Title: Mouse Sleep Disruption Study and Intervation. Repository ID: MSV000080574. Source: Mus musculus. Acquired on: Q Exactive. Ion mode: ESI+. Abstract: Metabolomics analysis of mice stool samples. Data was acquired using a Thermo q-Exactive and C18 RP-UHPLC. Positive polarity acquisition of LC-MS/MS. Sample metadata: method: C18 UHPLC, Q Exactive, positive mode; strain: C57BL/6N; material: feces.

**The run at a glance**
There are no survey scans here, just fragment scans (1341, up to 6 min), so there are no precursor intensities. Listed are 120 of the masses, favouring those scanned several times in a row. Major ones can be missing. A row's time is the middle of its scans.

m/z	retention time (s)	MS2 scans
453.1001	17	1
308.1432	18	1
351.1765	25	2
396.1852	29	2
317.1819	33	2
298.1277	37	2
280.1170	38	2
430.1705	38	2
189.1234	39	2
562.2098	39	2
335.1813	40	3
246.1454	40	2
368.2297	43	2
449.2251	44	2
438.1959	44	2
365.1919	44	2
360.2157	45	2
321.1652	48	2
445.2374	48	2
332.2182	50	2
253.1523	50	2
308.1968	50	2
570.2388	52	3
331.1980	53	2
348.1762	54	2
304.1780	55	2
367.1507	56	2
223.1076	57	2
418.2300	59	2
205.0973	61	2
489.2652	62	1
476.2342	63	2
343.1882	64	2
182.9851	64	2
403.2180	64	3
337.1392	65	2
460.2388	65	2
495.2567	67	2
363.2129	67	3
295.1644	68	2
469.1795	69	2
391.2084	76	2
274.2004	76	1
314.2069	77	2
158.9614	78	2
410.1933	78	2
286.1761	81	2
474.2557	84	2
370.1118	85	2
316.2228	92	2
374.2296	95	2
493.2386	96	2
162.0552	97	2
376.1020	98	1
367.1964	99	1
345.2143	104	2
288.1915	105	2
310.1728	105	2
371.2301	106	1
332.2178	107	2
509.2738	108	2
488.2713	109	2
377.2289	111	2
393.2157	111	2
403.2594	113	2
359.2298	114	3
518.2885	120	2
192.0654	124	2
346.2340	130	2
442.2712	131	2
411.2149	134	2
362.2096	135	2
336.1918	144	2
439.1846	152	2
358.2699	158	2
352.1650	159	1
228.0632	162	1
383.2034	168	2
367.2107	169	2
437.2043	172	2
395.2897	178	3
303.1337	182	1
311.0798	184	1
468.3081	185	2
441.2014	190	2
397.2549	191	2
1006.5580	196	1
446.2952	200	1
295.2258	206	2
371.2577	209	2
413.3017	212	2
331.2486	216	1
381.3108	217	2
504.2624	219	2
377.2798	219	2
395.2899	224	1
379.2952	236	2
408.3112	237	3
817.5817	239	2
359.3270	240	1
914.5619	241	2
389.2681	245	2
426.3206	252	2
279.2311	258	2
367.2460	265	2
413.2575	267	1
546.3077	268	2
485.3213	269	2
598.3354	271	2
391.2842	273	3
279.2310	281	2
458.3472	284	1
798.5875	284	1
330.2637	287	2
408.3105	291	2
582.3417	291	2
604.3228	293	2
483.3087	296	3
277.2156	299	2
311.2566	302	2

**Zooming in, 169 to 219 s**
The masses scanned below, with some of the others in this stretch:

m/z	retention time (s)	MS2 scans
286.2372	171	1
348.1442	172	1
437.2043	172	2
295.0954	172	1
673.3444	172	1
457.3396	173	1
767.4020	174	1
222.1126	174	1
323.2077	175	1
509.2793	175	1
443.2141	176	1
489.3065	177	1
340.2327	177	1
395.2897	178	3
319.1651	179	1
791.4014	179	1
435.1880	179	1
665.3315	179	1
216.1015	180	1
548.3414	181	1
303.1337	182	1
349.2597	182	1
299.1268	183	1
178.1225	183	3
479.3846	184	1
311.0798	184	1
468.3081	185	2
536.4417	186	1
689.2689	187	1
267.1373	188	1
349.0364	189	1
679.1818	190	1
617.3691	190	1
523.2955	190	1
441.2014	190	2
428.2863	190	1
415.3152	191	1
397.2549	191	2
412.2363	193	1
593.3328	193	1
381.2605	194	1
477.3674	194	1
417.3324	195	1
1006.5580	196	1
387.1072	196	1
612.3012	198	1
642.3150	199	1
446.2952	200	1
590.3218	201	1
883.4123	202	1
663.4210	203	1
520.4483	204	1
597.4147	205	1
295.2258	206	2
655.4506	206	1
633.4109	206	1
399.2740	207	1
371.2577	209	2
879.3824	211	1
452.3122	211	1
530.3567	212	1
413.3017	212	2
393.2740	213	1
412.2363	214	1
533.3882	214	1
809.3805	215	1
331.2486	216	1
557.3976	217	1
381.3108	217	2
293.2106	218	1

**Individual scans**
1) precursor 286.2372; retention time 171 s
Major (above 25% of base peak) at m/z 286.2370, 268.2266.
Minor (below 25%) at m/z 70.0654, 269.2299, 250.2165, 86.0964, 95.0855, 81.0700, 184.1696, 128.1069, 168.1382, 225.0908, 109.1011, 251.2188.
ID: Ion C16H32NO3+, likely [M+H]+ of C16H31NO3; structure open.
Structure candidates for C16H31NO3 [M+H]+, most likely first:
- CC1NC(CCCCCCCCCC(=O)O)CCC1O (in silico) 0.13
- none of these 0.87
Fragment ions:
- 70.0654: C4H8N+
- 81.0700: C6H9+
- 86.0964: C5H12N+
- 95.0855: C7H11+
- 128.1069: C7H14NO+
- 184.1696: C11H22NO+
- 250.2165: C16H28NO+ (loss of 2 H2O)
- 268.2266: C16H30NO2+ (loss of H2O)
- 286.2370: C16H32NO3+ precursor

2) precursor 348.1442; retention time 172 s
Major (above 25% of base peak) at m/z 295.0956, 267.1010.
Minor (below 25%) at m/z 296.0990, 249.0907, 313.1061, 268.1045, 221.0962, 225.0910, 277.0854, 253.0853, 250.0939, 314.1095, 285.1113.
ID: Ion formula C18H22NO6+; adduct and structure open.
Fragment ions:
- 221.0962: C16H13O+
- 249.0907: C17H13O2+
- 267.1010: C17H15O3+
- 295.0956: C18H15O4+ (loss of 2 H2O + NH3)
- 313.1061: C18H17O5+ (loss of H2O + NH3)

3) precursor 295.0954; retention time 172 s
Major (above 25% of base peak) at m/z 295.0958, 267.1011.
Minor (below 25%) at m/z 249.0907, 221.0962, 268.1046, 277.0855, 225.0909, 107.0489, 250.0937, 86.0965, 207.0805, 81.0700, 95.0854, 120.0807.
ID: Ion formula C18H15O4+; adduct and structure open.
Fragment ions:
- 81.0700: C6H9+
- 107.0489: C7H7O+
- 207.0805: C15H11O+ (loss of C3H4O3)
- 221.0962: C16H13O+ (loss of C2H2O3)
- 225.0909: C15H13O2+ (loss of C3H2O2)
- 249.0907: C17H13O2+ (loss of CH2O2)
- 267.1011: C17H15O3+ (loss of CO)
- 277.0855: C18H13O3+ (loss of H2O)
- 295.0958: C18H15O4+ precursor

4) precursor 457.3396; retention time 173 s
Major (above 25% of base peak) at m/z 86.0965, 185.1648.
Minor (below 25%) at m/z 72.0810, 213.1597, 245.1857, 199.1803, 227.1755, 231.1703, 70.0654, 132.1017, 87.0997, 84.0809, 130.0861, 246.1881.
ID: Ion C23H45N4O5+, likely [M+H]+ of C23H44N4O5; structure open.
Fragment ions:
- 70.0654: C4H8N+
- 72.0810: C4H10N+
- 84.0809: C5H10N+
- 86.0965: C5H12N+
- 132.1017: C6H14NO2+
- 185.1648: C10H21N2O+
- 199.1803: C11H23N2O+
- 213.1597: C11H21N2O2+
- 227.1755: C12H23N2O2+
- 231.1703: C11H23N2O3+
- 245.1857: C12H25N2O3+

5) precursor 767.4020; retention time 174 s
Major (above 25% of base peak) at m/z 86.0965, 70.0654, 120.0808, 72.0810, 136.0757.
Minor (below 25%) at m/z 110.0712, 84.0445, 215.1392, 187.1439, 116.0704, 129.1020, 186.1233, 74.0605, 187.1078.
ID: By mass alone: 116.0704 C5H10NO2+, 110.0712 C5H8N3+, 86.0965 C5H12N+, 84.0445 C4H6NO+, 74.0605 C3H8NO+, 72.0810 C4H10N+, 70.0654 C4H8N+. Possible markers: 110.0712 (histidine immonium), 86.0965 (leucine or isoleucine immonium), 84.0445 (glutamate or glutamine fragment). No confident formula. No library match.

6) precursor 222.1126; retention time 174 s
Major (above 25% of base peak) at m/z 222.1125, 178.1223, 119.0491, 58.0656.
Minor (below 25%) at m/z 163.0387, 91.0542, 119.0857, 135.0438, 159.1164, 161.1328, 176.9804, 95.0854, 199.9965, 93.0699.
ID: Ion formula C12H16NO3+; adduct and structure open.
Fragment ions:
- 58.0656: C3H8N+
- 91.0542: C7H7+
- 93.0699: C7H9+
- 95.0854: C7H11+
- 119.0491: C8H7O+
- 119.0857: C9H11+
- 135.0438: C8H7O2+ (loss of C4H9NO)
- 163.0387: C9H7O3+ (loss of C3H9N)
- 178.1223: C11H16NO+ (loss of CO2)
- 222.1125: C12H16NO3+ precursor

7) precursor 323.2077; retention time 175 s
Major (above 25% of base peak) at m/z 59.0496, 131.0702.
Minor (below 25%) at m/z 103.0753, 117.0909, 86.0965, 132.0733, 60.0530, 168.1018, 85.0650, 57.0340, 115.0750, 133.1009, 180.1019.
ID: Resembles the [M+H]+ spectrum of PPG (5) (CC(O)COC(C)COC(C)COC(C)COC(C)CO, m/z 309.2272); the precursor differs by +O -H2. So [M+H]+ of C15H30O7. Most simply CH2 oxidized to a carbonyl, position undetermined. The scaffold is a hypothesis.
Fragment ions:
- 57.0340: C3H5O+
- 59.0496: C3H7O+
- 115.0750: C6H11O2+
- 117.0909: C6H13O2+
- 131.0702: C6H11O3+

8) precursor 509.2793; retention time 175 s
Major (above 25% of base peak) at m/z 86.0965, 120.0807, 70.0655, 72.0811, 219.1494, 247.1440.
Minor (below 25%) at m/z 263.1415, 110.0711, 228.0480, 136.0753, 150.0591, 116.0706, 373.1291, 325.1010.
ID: By mass alone: 116.0706 C5H10NO2+, 110.0711 C5H8N3+, 86.0965 C5H12N+, 72.0811 C4H10N+, 70.0655 C4H8N+. Possible markers: 86.0965 (leucine or isoleucine immonium), 70.0655 (proline immonium). No confident formula. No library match.

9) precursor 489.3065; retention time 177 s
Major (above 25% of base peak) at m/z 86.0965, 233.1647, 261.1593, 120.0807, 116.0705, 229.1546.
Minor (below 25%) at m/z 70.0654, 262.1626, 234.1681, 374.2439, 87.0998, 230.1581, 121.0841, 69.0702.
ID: Ion C26H41N4O5+, likely [M+H]+ of C26H40N4O5; structure open. Likely class: Polypeptides.
Structure candidates for C26H40N4O5 [M+H]+, most likely first:
- CCC(C)C(N)C(=O)NC(Cc1ccccc1)C(=O)NC(C(=O)N1CCCC1C(=O)O)C(C)CC (in silico) 0.09
- CCC(C)C(N)C(=O)NC(Cc1ccccc1)C(=O)NC(CC(C)C)C(=O)N1CCCC1C(=O)O (in silico) 0.03
- CCC(C)C(NC(=O)C(Cc1ccccc1)NC(=O)C(N)CC(C)C)C(=O)N1CCCC1C(=O)O (in silico) 0.03
- none of these 0.85
Fragment ions:
- 70.0654: C4H8N+
- 86.0965: C5H12N+
- 116.0705: C5H10NO2+
- 229.1546: C11H21N2O3+
- 233.1647: C14H21N2O+
- 261.1593: C15H21N2O2+
- 374.2439: C21H32N3O3+

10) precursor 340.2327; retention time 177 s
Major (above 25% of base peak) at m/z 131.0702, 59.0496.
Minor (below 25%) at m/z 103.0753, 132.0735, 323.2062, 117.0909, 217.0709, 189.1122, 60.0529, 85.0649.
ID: Ion C15H34NO7+, likely [M+NH4]+ of C15H30O7; structure open.
Structure candidates for C15H30O7 [M+NH4]+, most likely first:
- CC(O)COC(C)COC(C)COC(C)COC(C)C(=O)O (in silico) 0.17
- none of these 0.83
Fragment ions:
- 59.0496: C3H7O+
- 103.0753: C5H11O2+
- 117.0909: C6H13O2+
- 131.0702: C6H11O3+
- 323.2062: C15H31O7+ (loss of NH3)

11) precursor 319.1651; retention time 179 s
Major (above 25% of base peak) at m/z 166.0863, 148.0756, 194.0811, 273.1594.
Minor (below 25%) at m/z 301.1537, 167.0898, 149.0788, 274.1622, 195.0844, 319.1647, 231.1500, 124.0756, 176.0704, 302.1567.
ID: Ion formula C17H23N2O4+; adduct and structure open.
Fragment ions:
- 124.0756: C7H10NO+
- 148.0756: C9H10NO+
- 166.0863: C9H12NO2+
- 176.0704: C10H10NO2+
- 194.0811: C10H12NO3+
- 231.1500: C14H19N2O+ (loss of C3H4O3)
- 273.1594: C16H21N2O2+ (loss of CH2O2)
- 301.1537: C17H21N2O3+ (loss of H2O)
- 319.1647: C17H23N2O4+ precursor

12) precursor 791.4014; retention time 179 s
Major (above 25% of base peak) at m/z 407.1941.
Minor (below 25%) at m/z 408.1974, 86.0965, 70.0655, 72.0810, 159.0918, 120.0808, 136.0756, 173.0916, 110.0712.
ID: By mass alone: 159.0918 C10H11N2+, 86.0965 C5H12N+, 72.0810 C4H10N+, 70.0655 C4H8N+. No confident formula. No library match.

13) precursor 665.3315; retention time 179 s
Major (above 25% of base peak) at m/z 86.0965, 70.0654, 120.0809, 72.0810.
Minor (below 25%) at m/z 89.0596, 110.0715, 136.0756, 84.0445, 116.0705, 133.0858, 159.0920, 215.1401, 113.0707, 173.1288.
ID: By mass alone: 159.0920 C10H11N2+, 116.0705 C5H10NO2+, 113.0707 C5H9N2O+, 89.0596 C4H9O2+, 86.0965 C5H12N+, 84.0445 C4H6NO+, 72.0810 C4H10N+, 70.0654 C4H8N+. Possible markers: 89.0596 (polyethylene glycol unit), 86.0965 (leucine or isoleucine immonium), 84.0445 (glutamate or glutamine fragment). No confident formula. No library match.

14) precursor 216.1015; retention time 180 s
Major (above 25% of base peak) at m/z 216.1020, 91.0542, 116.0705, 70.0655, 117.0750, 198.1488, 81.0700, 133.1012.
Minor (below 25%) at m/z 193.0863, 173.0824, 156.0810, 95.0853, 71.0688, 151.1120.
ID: Ion formula C13H14NO2+; adduct and structure open.
Fragment ions:
- 70.0655: C4H8N+
- 81.0700: C6H9+
- 91.0542: C7H7+
- 95.0853: C7H11+
- 116.0705: C5H10NO2+
- 133.1012: C10H13+ (loss of C3HNO2)
- 156.0810: C11H10N+ (loss of C2H4O2)
- 216.1020: C13H14NO2+ precursor

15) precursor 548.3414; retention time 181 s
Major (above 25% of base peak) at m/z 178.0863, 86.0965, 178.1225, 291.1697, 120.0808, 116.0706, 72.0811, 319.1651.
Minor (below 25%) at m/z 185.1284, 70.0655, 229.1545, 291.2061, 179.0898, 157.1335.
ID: By mass alone: 116.0706 C5H10NO2+, 86.0965 C5H12N+, 72.0811 C4H10N+, 70.0655 C4H8N+. Possible markers: 86.0965 (leucine or isoleucine immonium), 70.0655 (proline immonium). No confident formula. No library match.

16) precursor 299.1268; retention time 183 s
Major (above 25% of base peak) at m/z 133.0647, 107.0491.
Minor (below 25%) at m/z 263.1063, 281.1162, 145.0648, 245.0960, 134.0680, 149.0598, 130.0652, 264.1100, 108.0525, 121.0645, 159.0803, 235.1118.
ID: Putatively Enterolactone (C18H18O4, [M+H]+): O=C1OCC(Cc2cccc(O)c2)C1Cc1cccc(O)c1.
Fragment ions:
- 107.0491: C7H7O+ (piece *Cc1cccc(O)c1)
- 121.0645: C8H9O+
- 133.0647: C9H9O+
- 145.0648: C10H9O+
- 149.0598: C9H9O2+
- 159.0803: C11H11O+
- 235.1118: C17H15O+ (loss of CH2O2 + H2O)
- 245.0960: C18H13O+ (loss of 3 H2O)
- 263.1063: C18H15O2+ (loss of 2 H2O)
- 281.1162: C18H17O3+ (loss of H2O)

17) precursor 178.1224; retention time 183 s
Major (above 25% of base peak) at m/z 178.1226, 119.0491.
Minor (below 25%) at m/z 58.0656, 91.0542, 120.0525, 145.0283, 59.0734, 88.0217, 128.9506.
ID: Ion formula C11H16NO+; adduct and structure open. Likely class: Benzene and substituted derivatives.
Structure candidates for C11H16NO [M]+, most likely first:
- (3-formylphenyl)methyl-trimethylazanium, C[N+](C)(C)Cc1cccc(C=O)c1 0.34
- (2-formylphenyl)methyl-trimethylazanium, C[N+](C)(C)Cc1ccccc1C=O 0.27
- trimethyl(phenacyl)azanium, C[N+](C)(C)CC(=O)c1ccccc1 0.16
- (4-formylphenyl)methyl-trimethylazanium, C[N+](C)(C)Cc1ccc(C=O)cc1 0.04
- none of these 0.19
Fragment ions:
- 58.0656: C3H8N+
- 91.0542: C7H7+ (loss of C4H9NO)
- 119.0491: C8H7O+ (loss of C3H9N)
- 178.1226: C11H16NO+ precursor

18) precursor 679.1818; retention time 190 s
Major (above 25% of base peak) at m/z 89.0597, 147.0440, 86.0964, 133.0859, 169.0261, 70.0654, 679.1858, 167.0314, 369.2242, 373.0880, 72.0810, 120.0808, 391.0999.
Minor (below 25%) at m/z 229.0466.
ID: By mass alone: 89.0597 C4H9O2+, 86.0964 C5H12N+, 72.0810 C4H10N+, 70.0654 C4H8N+. Possible markers: 89.0597 (polyethylene glycol unit), 86.0964 (leucine or isoleucine immonium), 70.0654 (proline immonium). No confident formula. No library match.

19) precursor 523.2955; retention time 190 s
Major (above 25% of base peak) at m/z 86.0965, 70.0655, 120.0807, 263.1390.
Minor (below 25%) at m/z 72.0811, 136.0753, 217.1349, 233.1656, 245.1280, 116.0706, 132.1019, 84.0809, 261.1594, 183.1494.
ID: By mass alone: 116.0706 C5H10NO2+, 86.0965 C5H12N+, 84.0809 C5H10N+, 72.0811 C4H10N+, 70.0655 C4H8N+. Possible markers: 86.0965 (leucine or isoleucine immonium), 70.0655 (proline immonium). No confident formula. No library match.

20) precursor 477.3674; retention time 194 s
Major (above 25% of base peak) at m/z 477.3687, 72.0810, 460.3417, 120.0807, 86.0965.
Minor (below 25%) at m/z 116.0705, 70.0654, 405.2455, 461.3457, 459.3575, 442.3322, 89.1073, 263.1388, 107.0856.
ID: Ion C28H49N2O4+, likely [M+H]+ of C28H48N2O4; structure open.
Fragment ions:
- 70.0654: C4H8N+
- 72.0810: C4H10N+
- 86.0965: C5H12N+
- 89.1073: C4H13N2+
- 107.0856: C8H11+
- 116.0705: C5H10NO2+
- 263.1388: C14H19N2O3+
- 442.3322: C28H44NO3+ (loss of H2O + NH3)
- 459.3575: C28H47N2O3+ (loss of H2O)
- 460.3417: C28H46NO4+ (loss of NH3)
- 477.3687: C28H49N2O4+ precursor

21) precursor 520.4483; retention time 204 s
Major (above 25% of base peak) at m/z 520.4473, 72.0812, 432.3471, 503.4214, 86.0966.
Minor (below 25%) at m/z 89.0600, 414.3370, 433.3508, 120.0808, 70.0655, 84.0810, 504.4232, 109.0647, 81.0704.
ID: Tentative composition C31H58N3O3+. This scan alone may not settle the call.
Fragment ions:
- 70.0655: C4H8N+
- 72.0812: C4H10N+
- 81.0704: C6H9+
- 84.0810: C5H10N+
- 86.0966: C5H12N+
- 109.0647: C7H9O+
- 432.3471: C27H46NO3+ (loss of C4H12N2)
- 503.4214: C31H55N2O3+ (loss of NH3)
- 520.4473: C31H58N3O3+ precursor

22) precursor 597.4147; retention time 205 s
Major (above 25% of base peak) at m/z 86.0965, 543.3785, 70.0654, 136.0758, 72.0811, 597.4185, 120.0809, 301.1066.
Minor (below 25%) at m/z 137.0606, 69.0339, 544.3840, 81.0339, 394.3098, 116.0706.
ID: By mass alone: 137.0606 C8H9O2+, 136.0758 C8H10NO+, 116.0706 C5H10NO2+, 86.0965 C5H12N+, 81.0339 C5H5O+, 72.0811 C4H10N+, 70.0654 C4H8N+, 69.0339 C4H5O+. Possible markers: 136.0758 (tyrosine immonium), 86.0965 (leucine or isoleucine immonium), 70.0654 (proline immonium). No confident formula. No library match.

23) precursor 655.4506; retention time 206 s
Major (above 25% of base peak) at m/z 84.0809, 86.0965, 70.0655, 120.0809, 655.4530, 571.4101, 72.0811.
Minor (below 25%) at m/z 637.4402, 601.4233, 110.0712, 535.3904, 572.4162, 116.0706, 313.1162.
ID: Neutral losses: H2O to 637.4402. Candidate ion formulas, none certain: C35H63N2O9+ 0.82. Top candidate: [M+H]+ of C35H62N2O9. Assuming C35H63N2O9+: peaks explained: 637.4402 C35H61N2O8+, 601.4233 C35H57N2O6+, 571.4101 C34H55N2O5+, 535.3904 C34H51N2O3+, 116.0706 C5H10NO2+, 86.0965 C5H12N+, 84.0809 C5H10N+, 72.0811 C4H10N+, 70.0655 C4H8N+. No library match.

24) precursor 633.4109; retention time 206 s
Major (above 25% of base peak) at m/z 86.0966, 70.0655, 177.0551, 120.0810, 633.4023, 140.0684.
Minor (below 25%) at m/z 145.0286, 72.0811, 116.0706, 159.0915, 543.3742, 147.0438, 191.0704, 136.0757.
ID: By mass alone: 159.0915 C10H11N2+, 116.0706 C5H10NO2+, 86.0966 C5H12N+, 72.0811 C4H10N+, 70.0655 C4H8N+. Possible markers: 86.0966 (leucine or isoleucine immonium), 70.0655 (proline immonium). No confident formula. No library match.

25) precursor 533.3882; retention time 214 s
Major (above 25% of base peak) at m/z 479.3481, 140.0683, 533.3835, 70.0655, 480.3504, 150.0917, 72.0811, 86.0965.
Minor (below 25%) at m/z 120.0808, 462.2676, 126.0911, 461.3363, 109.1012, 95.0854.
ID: By mass alone: 150.0917 C9H12NO+, 109.1012 C8H13+, 95.0854 C7H11+, 86.0965 C5H12N+, 72.0811 C4H10N+, 70.0655 C4H8N+. Possible markers: 86.0965 (leucine or isoleucine immonium), 70.0655 (proline immonium). No confident formula. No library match.

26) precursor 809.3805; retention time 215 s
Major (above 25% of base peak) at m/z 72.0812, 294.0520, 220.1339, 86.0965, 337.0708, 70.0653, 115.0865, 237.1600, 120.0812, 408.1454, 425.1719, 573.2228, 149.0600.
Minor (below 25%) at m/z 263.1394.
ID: By mass alone: 115.0865 C5H11N2O+, 86.0965 C5H12N+, 72.0812 C4H10N+, 70.0653 C4H8N+. Possible markers: 86.0965 (leucine or isoleucine immonium), 70.0653 (proline immonium). No confident formula. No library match.

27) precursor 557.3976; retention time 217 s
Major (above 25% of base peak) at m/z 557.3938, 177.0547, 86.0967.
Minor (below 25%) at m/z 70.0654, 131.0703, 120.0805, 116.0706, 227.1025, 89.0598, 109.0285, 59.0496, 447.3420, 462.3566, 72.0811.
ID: By mass alone: 116.0706 C5H10NO2+, 89.0598 C4H9O2+, 86.0967 C5H12N+, 72.0811 C4H10N+, 70.0654 C4H8N+, 59.0496 C3H7O+. Possible markers: 89.0598 (polyethylene glycol unit), 86.0967 (leucine or isoleucine immonium), 70.0654 (proline immonium). No confident formula. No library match.

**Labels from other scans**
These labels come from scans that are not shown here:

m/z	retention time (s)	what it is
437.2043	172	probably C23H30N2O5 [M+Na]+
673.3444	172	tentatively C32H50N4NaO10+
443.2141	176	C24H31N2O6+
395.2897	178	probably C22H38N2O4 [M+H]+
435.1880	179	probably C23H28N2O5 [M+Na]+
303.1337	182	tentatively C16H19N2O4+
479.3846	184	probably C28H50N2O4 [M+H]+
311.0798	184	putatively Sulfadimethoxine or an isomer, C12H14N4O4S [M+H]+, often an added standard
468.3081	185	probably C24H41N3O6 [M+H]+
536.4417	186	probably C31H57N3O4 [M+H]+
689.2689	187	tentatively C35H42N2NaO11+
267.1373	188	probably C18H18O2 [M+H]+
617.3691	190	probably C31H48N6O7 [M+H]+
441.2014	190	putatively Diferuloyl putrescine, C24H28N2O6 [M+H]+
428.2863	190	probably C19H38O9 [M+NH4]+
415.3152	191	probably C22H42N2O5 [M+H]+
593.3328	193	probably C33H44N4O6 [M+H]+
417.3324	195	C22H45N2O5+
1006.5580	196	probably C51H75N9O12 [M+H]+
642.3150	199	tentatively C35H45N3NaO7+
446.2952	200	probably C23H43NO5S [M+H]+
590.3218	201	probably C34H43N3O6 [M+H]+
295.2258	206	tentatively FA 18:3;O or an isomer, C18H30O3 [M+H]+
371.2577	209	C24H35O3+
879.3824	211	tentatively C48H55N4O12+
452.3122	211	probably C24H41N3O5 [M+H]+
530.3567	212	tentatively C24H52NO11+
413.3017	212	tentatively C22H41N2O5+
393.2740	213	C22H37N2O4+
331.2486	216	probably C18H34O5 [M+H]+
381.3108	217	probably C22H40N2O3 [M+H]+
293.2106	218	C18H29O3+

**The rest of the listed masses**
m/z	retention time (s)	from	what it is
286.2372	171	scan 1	probably C16H31NO3 [M+H]+
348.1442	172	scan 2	C18H22NO6+
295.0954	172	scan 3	C18H15O4+
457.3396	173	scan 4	probably C23H44N4O5 [M+H]+
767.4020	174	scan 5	unassigned
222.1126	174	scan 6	C12H16NO3+
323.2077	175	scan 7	probably C15H30O7 [M+H]+
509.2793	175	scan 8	unassigned
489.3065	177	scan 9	probably C26H40N4O5 [M+H]+
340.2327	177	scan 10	probably C15H30O7 [M+NH4]+
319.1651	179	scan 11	C17H23N2O4+
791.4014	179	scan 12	unassigned
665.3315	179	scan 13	unassigned
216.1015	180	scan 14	C13H14NO2+
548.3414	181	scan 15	unassigned
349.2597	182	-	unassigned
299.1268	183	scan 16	putatively Enterolactone, C18H18O4 [M+H]+
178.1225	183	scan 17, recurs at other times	C11H16NO+ (perhaps background, or a peak's tail)
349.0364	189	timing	probably [M+K]+ of the molecule that gives 311.0798 (putatively Sulfadimethoxine or an isomer), often an added standard
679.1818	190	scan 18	unassigned
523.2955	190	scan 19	unassigned
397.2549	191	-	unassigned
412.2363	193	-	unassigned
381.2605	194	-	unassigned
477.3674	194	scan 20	probably C28H48N2O4 [M+H]+
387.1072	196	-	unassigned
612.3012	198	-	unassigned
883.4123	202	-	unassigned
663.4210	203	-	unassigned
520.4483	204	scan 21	tentatively C31H58N3O3+
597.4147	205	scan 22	unassigned
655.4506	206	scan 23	unassigned
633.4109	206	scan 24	unassigned
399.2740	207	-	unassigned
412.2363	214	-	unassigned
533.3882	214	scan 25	unassigned
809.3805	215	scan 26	unassigned
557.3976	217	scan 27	unassigned

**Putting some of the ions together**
- At 184 s, 2 masses probably come from one molecule, putatively Sulfadimethoxine or an isomer (C12H14N4O4S), often an added standard: 311.0798 [M+H]+ and 349.0364 [M+K]+.